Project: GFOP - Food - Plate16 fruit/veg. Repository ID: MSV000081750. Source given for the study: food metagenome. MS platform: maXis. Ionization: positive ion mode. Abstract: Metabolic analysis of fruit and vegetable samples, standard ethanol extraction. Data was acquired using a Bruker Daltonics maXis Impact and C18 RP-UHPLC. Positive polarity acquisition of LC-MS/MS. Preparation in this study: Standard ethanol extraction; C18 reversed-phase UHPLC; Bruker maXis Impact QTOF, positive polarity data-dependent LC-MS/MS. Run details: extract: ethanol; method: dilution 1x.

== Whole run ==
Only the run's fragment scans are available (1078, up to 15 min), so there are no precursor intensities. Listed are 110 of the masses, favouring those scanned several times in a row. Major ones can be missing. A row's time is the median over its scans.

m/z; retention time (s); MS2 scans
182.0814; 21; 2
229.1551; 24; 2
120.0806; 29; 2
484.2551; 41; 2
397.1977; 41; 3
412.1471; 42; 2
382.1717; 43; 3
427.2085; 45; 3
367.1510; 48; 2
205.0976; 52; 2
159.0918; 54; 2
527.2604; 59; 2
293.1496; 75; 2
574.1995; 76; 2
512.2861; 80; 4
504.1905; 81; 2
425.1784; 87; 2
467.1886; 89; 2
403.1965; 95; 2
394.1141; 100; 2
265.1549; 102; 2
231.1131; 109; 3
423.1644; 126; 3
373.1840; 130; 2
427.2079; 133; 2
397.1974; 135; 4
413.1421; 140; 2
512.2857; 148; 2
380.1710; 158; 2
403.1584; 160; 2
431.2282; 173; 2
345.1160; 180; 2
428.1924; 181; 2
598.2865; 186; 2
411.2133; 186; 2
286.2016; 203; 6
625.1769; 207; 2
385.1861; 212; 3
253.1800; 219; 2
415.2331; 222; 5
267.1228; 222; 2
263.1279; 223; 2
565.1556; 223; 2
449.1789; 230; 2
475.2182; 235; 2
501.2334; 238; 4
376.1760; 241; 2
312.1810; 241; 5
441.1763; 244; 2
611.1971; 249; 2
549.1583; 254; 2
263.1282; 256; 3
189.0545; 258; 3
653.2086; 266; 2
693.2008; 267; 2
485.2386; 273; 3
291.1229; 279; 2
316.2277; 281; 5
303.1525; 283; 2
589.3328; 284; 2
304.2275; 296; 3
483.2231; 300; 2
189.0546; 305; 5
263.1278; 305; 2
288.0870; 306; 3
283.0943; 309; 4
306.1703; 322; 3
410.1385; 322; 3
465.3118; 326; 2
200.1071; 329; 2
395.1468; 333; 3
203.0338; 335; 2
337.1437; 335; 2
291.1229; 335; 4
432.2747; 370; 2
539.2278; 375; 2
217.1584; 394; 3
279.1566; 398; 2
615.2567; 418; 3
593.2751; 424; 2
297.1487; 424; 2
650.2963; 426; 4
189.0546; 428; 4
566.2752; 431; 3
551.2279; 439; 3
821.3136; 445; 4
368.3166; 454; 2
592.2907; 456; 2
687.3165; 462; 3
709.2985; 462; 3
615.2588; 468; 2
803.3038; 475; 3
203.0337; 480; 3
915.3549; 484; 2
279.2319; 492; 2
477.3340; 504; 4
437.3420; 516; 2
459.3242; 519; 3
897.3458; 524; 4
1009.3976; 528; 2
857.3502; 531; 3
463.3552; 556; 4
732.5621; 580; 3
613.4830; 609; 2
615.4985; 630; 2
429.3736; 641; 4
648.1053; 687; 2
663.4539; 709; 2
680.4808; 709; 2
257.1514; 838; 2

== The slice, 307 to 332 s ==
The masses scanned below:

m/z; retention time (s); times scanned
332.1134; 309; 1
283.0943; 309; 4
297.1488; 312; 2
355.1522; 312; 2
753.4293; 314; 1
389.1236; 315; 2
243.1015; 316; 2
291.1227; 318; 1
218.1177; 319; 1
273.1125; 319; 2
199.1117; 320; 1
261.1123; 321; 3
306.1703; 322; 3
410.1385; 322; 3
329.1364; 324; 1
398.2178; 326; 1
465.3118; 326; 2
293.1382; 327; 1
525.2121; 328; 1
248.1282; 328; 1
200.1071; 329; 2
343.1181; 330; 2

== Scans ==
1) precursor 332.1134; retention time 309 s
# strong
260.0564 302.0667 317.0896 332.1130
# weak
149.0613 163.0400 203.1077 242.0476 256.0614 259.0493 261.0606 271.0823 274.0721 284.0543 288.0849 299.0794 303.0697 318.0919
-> Composition C17H18NO6+; not identified further. A better scan would help confirm this.
Peak formulas, by exact mass:
  332.1130 = precursor
  317.0896 = C16H15NO6+•
  302.0667 = C15H12NO6+

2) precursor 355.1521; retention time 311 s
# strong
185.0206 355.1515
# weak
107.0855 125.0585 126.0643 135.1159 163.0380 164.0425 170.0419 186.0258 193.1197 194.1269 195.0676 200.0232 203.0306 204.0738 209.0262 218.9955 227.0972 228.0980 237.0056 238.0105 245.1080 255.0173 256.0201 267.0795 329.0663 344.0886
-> Tentatively Marmin, CC(=CCOc1ccc2ccc(=O)oc2c1)CCC(O)C(C)(C)O (C19H24O5, [M+Na]+). Class: Coumarins and derivatives.
Ranked candidates for C19H24O5 [M+Na]+:
  0.65 Marmin, CC(=CCOc1ccc2ccc(=O)oc2c1)CCC(O)C(C)(C)O
  0.35 not listed
Peak formulas, by exact mass:
  355.1515 = precursor
  203.0306 = C9H8NaO4+
  193.1197 = C10H18NaO2+
  185.0206 = C9H6NaO3+
  163.0380 = C9H7O3+
  135.1159 = C10H15+
  125.0585 = C7H9O2+
  107.0855 = C8H11+

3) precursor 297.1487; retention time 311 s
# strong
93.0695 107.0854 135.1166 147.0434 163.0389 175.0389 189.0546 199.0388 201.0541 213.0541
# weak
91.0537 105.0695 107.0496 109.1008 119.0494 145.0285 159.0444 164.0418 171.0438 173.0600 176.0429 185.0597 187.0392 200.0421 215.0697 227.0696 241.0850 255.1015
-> Composition C19H21O3+; not identified further.
Peak formulas, by exact mass:
  255.1015 = C16H15O3+
  241.0850 = C15H13O3+
  227.0696 = C14H11O3+
  215.0697 = C13H11O3+
  213.0541 = C13H9O3+
  201.0541 = C12H9O3+
  199.0388 = C12H7O3+
  189.0546 = C11H9O3+
  187.0392 = C11H7O3+
  185.0597 = C12H9O2+
  175.0389 = C10H7O3+
  173.0600 = C11H9O2+
  171.0438 = C11H7O2+
  163.0389 = C9H7O3+
  159.0444 = C10H7O2+
  147.0434 = C9H7O2+
  145.0285 = C9H5O2+
  135.1166 = C10H15+
  119.0494 = C8H7O+
  109.1008 = C8H13+
  107.0854 = C8H11+
  107.0496 = C7H7O+
  105.0695 = C8H9+
  93.0695 = C7H9+
  91.0537 = C7H7+

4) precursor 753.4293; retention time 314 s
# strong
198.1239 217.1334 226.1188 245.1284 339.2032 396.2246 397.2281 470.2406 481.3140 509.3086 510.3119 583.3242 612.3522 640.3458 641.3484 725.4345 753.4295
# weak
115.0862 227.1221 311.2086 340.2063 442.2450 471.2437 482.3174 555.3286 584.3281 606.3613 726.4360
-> Ion C38H57N8O8+, likely [M+H]+ of C38H56N8O8; structure open. Class: Carboxylic acids and derivatives.
Peak formulas, by exact mass:
  753.4295 = precursor
  725.4345 = C37H57N8O7+
  442.2450 = C23H32N5O4+
  396.2246 = C18H30N5O5+
  245.1284 = C14H17N2O2+
  226.1188 = C10H16N3O3+
  217.1334 = C13H17N2O+
  198.1239 = C9H16N3O2+
  115.0862 = C5H11N2O+

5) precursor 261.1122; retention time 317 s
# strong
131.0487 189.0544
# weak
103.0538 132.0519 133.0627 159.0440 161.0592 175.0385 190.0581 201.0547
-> Ion C15H17O4+, likely [M+H]+ of C15H16O4; structure open. Class: Coumarins and derivatives.
Ranked candidates:
  0.13 Meranzin, COc1ccc2ccc(=O)oc2c1CC(O)C(C)(C)O as [M+H-H2O]+
  0.09 Isomeranzin, COc1ccc2ccc(=O)oc2c1CC(=O)C(C)C as [M+H]+
  0.08 Meranzin, COc1ccc2ccc(=O)oc2c1CC1OC1(C)C as [M+H]+
  0.70 not listed
Peak formulas, by exact mass:
  189.0544 = C11H9O3+
  161.0592 = C10H9O2+
  159.0440 = C10H7O2+
  131.0487 = C9H7O+
  103.0538 = C8H7+

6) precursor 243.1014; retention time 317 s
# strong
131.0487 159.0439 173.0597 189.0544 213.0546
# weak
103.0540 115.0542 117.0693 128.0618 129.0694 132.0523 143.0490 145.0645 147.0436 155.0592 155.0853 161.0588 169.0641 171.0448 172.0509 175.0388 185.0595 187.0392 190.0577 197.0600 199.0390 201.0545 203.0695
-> Composition C15H15O3+; not identified further. Class: Coumarins and derivatives.
Peak formulas, by exact mass:
  213.0546 = C13H9O3+
  203.0695 = C12H11O3+
  201.0545 = C12H9O3+
  199.0390 = C12H7O3+
  189.0544 = C11H9O3+
  187.0392 = C11H7O3+
  185.0595 = C12H9O2+
  175.0388 = C10H7O3+
  173.0597 = C11H9O2+
  171.0448 = C11H7O2+
  161.0588 = C10H9O2+
  159.0439 = C10H7O2+
  155.0853 = C12H11+
  147.0436 = C9H7O2+
  145.0645 = C10H9O+
  143.0490 = C10H7O+
  131.0487 = C9H7O+
  129.0694 = C10H9+
  117.0693 = C9H9+
  115.0542 = C9H7+
  103.0540 = C8H7+

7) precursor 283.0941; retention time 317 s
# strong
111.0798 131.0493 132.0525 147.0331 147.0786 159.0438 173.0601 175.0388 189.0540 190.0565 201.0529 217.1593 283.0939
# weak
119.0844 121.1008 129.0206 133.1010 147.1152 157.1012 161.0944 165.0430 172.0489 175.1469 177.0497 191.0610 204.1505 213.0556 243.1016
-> Ion C15H16NaO4+, likely [M+Na]+ of C15H16O4; structure open. Class: Coumarins and derivatives.
Ranked candidates for C15H16O4 [M+Na]+:
  0.09 Auraptenol, C=C(C)C(O)Cc1c(OC)ccc2ccc(=O)oc12
  0.09 Meranzin, COc1ccc2ccc(=O)oc2c1CC1OC1(C)C
  0.82 not listed
Peak formulas, by exact mass:
  283.0939 = precursor
  243.1016 = C15H15O3+
  201.0529 = C10H10NaO3+
  189.0540 = C11H9O3+
  175.0388 = C10H7O3+
  173.0601 = C11H9O2+
  172.0489 = C9H9NaO2+•
  159.0438 = C10H7O2+
  157.1012 = C12H13+
  147.0786 = C8H12NaO+
  133.1010 = C10H13+
  131.0493 = C9H7O+
  121.1008 = C9H13+
  119.0844 = C9H11+
  111.0798 = C7H11O+

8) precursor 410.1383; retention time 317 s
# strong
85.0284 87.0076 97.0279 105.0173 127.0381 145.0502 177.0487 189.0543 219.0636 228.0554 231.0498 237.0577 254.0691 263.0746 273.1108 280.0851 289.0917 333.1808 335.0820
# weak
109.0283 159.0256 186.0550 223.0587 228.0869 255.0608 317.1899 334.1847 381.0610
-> By mass alone: 109.0283 C6H5O2+, 87.0076 C3H3O3+, 85.0284 C4H5O2+. No formula scored well. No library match.

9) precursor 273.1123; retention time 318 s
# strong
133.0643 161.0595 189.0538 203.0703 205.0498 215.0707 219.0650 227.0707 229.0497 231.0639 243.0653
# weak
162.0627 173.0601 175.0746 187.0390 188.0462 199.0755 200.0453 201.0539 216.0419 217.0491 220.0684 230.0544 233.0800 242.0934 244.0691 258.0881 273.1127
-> Composition C16H17O4+; not identified further.
Peak formulas, by exact mass:
  273.1127 = precursor
  243.0653 = C14H11O4+
  242.0934 = C15H14O3+•
  233.0800 = C13H13O4+
  231.0639 = C13H11O4+
  229.0497 = C13H9O4+
  227.0707 = C14H11O3+
  219.0650 = C12H11O4+
  217.0491 = C12H9O4+
  215.0707 = C13H11O3+
  205.0498 = C11H9O4+
  203.0703 = C12H11O3+
  201.0539 = C12H9O3+
  199.0755 = C13H11O2+
  189.0538 = C11H9O3+
  188.0462 = C11H8O3+•
  187.0390 = C11H7O3+
  175.0746 = C11H11O2+
  173.0601 = C11H9O2+
  161.0595 = C10H9O2+
  133.0643 = C9H9O+

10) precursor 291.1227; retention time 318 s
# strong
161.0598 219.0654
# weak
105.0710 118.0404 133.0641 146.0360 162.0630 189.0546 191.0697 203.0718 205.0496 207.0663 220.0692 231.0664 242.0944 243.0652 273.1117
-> Ion C16H19O5+, likely [M+H]+ of C16H18O5; structure open. Class: Coumarins and derivatives.
Ranked candidates:
  0.10 Isosibiricin, COc1cc(OC)c2ccc(=O)oc2c1CC(=O)C(C)C as [M+H]+
  0.04 Sibiricin, COc1cc(OC)c2ccc(=O)oc2c1CC1OC1(C)C as [M+H]+
  0.03 Isomexoticin, COc1cc(OC)c2ccc(=O)oc2c1CC(O)C(C)(C)O as [M+H-H2O]+
  0.83 not listed
Peak formulas, by exact mass:
  243.0652 = C14H11O4+
  219.0654 = C12H11O4+
  189.0546 = C11H9O3+
  161.0598 = C10H9O2+
  133.0641 = C9H9O+

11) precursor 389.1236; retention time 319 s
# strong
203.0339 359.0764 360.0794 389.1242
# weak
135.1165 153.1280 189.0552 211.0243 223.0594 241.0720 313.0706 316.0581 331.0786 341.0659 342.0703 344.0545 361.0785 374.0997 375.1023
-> Likely 5-Demethylnobiletin, COc1ccc(-c2cc(=O)c3c(O)c(OC)c(OC)c(OC)c3o2)cc1OC or a close isomer (C20H20O8, [M+H]+).
Peak formulas, by exact mass:
  389.1242 = precursor
  374.0997 = C19H18O8+•
  359.0764 = C18H15O8+
  341.0659 = C18H13O7+
  313.0706 = C17H13O6+
  223.0594 = C11H11O5+
  203.0339 = C11H7O4+
  135.1165 = C10H15+

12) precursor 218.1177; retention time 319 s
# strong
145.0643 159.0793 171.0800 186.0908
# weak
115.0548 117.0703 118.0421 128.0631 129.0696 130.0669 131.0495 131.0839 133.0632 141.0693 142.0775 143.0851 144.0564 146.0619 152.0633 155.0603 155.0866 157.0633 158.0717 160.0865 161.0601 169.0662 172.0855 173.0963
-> Ion C13H16NO2+, likely [M+H]+ of C13H15NO2; structure open.
Peak formulas, by exact mass:
  186.0908 = C12H12NO+
  173.0963 = C12H13O+
  171.0800 = C12H11O+
  161.0601 = C10H9O2+
  159.0793 = C11H11O+
  145.0643 = C10H9O+
  141.0693 = C11H9+
  131.0495 = C9H7O+
  129.0696 = C10H9+
  117.0703 = C9H9+
  115.0548 = C9H7+

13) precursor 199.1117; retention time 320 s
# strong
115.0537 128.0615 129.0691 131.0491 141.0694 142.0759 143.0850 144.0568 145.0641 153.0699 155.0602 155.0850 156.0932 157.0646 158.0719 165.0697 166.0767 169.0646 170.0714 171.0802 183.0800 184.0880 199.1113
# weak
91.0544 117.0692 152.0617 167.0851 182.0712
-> Composition C14H15O+; not identified further.
Peak formulas, by exact mass:
  199.1113 = precursor
  184.0880 = C13H12O+•
  183.0800 = C13H11O+
  171.0802 = C12H11O+
  169.0646 = C12H9O+
  167.0851 = C13H11+
  166.0767 = C13H10+•
  165.0697 = C13H9+
  158.0719 = C11H10O+•
  157.0646 = C11H9O+
  156.0932 = C12H12+•
  155.0850 = C12H11+
  153.0699 = C12H9+
  152.0617 = C12H8+•
  145.0641 = C10H9O+
  144.0568 = C10H8O+•
  143.0850 = C11H11+
  141.0694 = C11H9+
  131.0491 = C9H7O+
  129.0691 = C10H9+
  128.0615 = C10H8+•
  117.0692 = C9H9+
  115.0537 = C9H7+
  91.0544 = C7H7+

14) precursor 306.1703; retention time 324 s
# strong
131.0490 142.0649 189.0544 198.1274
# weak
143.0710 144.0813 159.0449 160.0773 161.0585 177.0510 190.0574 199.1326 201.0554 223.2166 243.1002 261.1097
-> Composition C17H24NO4+; not identified further. Class: Coumarins and derivatives.
Peak formulas, by exact mass:
  243.1002 = C15H15O3+
  198.1274 = C14H16N+
  189.0544 = C11H9O3+
  131.0490 = C9H7O+

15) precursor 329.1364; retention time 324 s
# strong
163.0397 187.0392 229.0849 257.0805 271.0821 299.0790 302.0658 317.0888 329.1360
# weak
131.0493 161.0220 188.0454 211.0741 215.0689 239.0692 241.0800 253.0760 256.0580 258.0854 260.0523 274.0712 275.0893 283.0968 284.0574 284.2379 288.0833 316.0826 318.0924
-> Best ion formula, uncertain: C17H22NaO5+. Another ion of the same compound would help confirm this. Much of the strong signal is not assigned to this ion.

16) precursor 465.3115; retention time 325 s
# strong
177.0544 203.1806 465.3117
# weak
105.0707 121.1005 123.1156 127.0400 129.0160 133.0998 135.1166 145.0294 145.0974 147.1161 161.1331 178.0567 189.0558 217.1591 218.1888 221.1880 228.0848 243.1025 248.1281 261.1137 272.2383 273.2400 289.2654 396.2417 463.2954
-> By mass alone: 147.1161 C11H15+, 145.0974 C6H13N2O2+, 135.1166 C10H15+, 121.1005 C9H13+. No formula scored well. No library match.

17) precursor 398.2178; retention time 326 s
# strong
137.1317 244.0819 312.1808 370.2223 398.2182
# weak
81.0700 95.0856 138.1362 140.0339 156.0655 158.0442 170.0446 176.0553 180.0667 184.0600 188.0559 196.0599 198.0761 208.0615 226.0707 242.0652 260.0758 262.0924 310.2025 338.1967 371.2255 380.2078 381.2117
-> Composition C20H32NO7+; not identified further.
Peak formulas, by exact mass:
  398.2182 = precursor
  380.2078 = C20H30NO6+
  370.2223 = C19H32NO6+
  338.1967 = C18H28NO5+
  312.1808 = C16H26NO5+
  262.0924 = C10H16NO7+
  260.0758 = C10H14NO7+
  244.0819 = C10H14NO6+
  242.0652 = C10H12NO6+
  226.0707 = C10H12NO5+
  198.0761 = C9H12NO4+
  196.0599 = C9H10NO4+
  188.0559 = C7H10NO5+
  184.0600 = C8H10NO4+
  176.0553 = C6H10NO5+
  170.0446 = C7H8NO4+
  158.0442 = C6H8NO4+
  156.0655 = C7H10NO3+
  140.0339 = C6H6NO3+
  137.1317 = C10H17+
  95.0856 = C7H11+
  81.0700 = C6H9+

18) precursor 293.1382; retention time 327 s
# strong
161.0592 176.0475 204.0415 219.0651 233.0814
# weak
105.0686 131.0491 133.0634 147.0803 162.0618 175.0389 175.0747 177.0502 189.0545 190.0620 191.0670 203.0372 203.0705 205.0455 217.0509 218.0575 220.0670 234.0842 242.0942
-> Ion C16H21O5+, likely [M+H]+ of C16H20O5; structure open. Class: Coumarins and derivatives.
Peak formulas, by exact mass:
  233.0814 = C13H13O4+
  219.0651 = C12H11O4+
  204.0415 = C11H8O4+•
  203.0705 = C12H11O3+
  189.0545 = C11H9O3+
  176.0475 = C10H8O3+•
  175.0389 = C10H7O3+
  161.0592 = C10H9O2+
  131.0491 = C9H7O+

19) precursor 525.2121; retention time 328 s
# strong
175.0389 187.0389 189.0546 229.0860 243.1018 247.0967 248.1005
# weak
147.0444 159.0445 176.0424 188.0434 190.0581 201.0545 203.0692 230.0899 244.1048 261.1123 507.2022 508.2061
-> Ion C29H33O9+, likely [M+H]+ of C29H32O9; structure open. Class: Coumarins and derivatives.
Ranked candidates for C29H32O9 [M+H]+:
  0.16 COc1ccc2ccc(=O)oc2c1CC(OC(Cc1c(O)ccc2ccc(=O)oc12)C(C)(C)O)C(C)(C)O (in silico)
  0.84 not listed
Peak formulas, by exact mass:
  507.2022 = C29H31O8+
  261.1123 = C15H17O4+
  247.0967 = C14H15O4+
  243.1018 = C15H15O3+
  229.0860 = C14H13O3+
  201.0545 = C12H9O3+
  189.0546 = C11H9O3+
  187.0389 = C11H7O3+
  175.0389 = C10H7O3+

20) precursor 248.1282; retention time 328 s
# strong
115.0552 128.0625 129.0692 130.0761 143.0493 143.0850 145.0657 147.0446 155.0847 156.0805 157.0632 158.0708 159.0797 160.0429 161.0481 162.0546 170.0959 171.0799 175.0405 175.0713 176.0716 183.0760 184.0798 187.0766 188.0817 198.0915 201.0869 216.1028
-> Ion C14H18NO3+, likely [M+H]+ of C14H17NO3; structure open.

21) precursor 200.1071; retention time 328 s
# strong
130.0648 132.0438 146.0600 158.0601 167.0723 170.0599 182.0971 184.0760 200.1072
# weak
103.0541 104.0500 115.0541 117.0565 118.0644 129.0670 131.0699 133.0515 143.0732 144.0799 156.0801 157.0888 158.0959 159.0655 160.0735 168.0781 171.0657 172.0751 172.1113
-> Ion C13H14NO+, likely [M+H]+ of C13H13NO; structure open.
Ranked candidates for C13H13NO [M+H]+:
  0.18 3-(3'-Methyl-2'-butenylidene)-2-indolinone, CC(C)=CC=C1C(=O)Nc2ccccc21
  0.14 2-(3-methylbut-2-enylidene)-1H-indol-3-one, CC(C)=CC=C1Nc2ccccc2C1=O
  0.06 7,7-dimethyl-1H-pyrano[2,3-g]indole, CC1(C)C=Cc2c(ccc3cc[nH]c23)O1
  0.62 not listed
Peak formulas, by exact mass:
  200.1072 = precursor
  184.0760 = C12H10NO+
  182.0971 = C13H12N+
  172.1113 = C12H14N+
  172.0751 = C11H10NO+
  170.0599 = C11H8NO+
  167.0723 = C12H9N+•
  158.0959 = C11H12N+
  158.0601 = C10H8NO+
  157.0888 = C11H11N+•
  156.0801 = C11H10N+
  146.0600 = C9H8NO+
  144.0799 = C10H10N+
  132.0438 = C8H6NO+
  130.0648 = C9H8N+
  115.0541 = C9H7+
  104.0500 = C7H6N+
  103.0541 = C8H7+

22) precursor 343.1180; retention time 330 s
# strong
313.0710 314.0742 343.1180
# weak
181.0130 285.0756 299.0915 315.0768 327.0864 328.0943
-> [M+H]+ of 6-Demethoxytangeretin (C19H18O6); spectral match. COc1ccc(-c2cc(=O)c3c(OC)cc(OC)c(OC)c3o2)cc1.
Peak formulas, by exact mass:
  343.1180 = precursor
  328.0943 = C18H16O6+•
  327.0864 = C18H15O6+
  313.0710 = C17H13O6+
  299.0915 = C17H15O5+
  285.0756 = C16H13O5+
  181.0130 = C8H5O5+

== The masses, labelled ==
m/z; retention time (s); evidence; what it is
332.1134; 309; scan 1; probably C17H18NO6+
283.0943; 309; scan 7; probably C15H16O4 [M+Na]+
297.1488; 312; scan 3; C19H21O3+
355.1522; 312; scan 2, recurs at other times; tentatively Marmin, C19H24O5 [M+Na]+ (perhaps background, or a peak's tail)
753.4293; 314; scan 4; probably C38H56N8O8 [M+H]+
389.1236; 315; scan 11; likely 5-Demethylnobiletin or an isomer, C20H20O8 [M+H]+
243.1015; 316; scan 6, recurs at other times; C15H15O3+ (perhaps background, or a peak's tail)
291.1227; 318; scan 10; probably C16H18O5 [M+H]+
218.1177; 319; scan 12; probably C13H15NO2 [M+H]+
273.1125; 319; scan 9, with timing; probably [M+H-H2O]+ of the molecule that gives 291.1227 (C16H18O5)
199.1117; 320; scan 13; C14H15O+
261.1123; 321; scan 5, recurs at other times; probably C15H16O4 [M+H]+ (perhaps background, or a peak's tail)
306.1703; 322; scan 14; C17H24NO4+
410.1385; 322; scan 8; unknown
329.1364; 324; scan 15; tentatively C17H22NaO5+ (the spectrum may be mixed)
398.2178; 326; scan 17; C20H32NO7+
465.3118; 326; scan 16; unknown
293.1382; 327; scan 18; probably C16H20O5 [M+H]+
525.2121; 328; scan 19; probably C29H32O9 [M+H]+
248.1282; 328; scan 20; probably C14H17NO3 [M+H]+
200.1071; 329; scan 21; probably C13H13NO [M+H]+
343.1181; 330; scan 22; putatively 6-Demethoxytangeretin, C19H18O6 [M+H]+

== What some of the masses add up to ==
- At 318 s, 2 masses probably come from one molecule, C16H18O5: 291.1227 [M+H]+ and 273.1125 [M+H-H2O]+.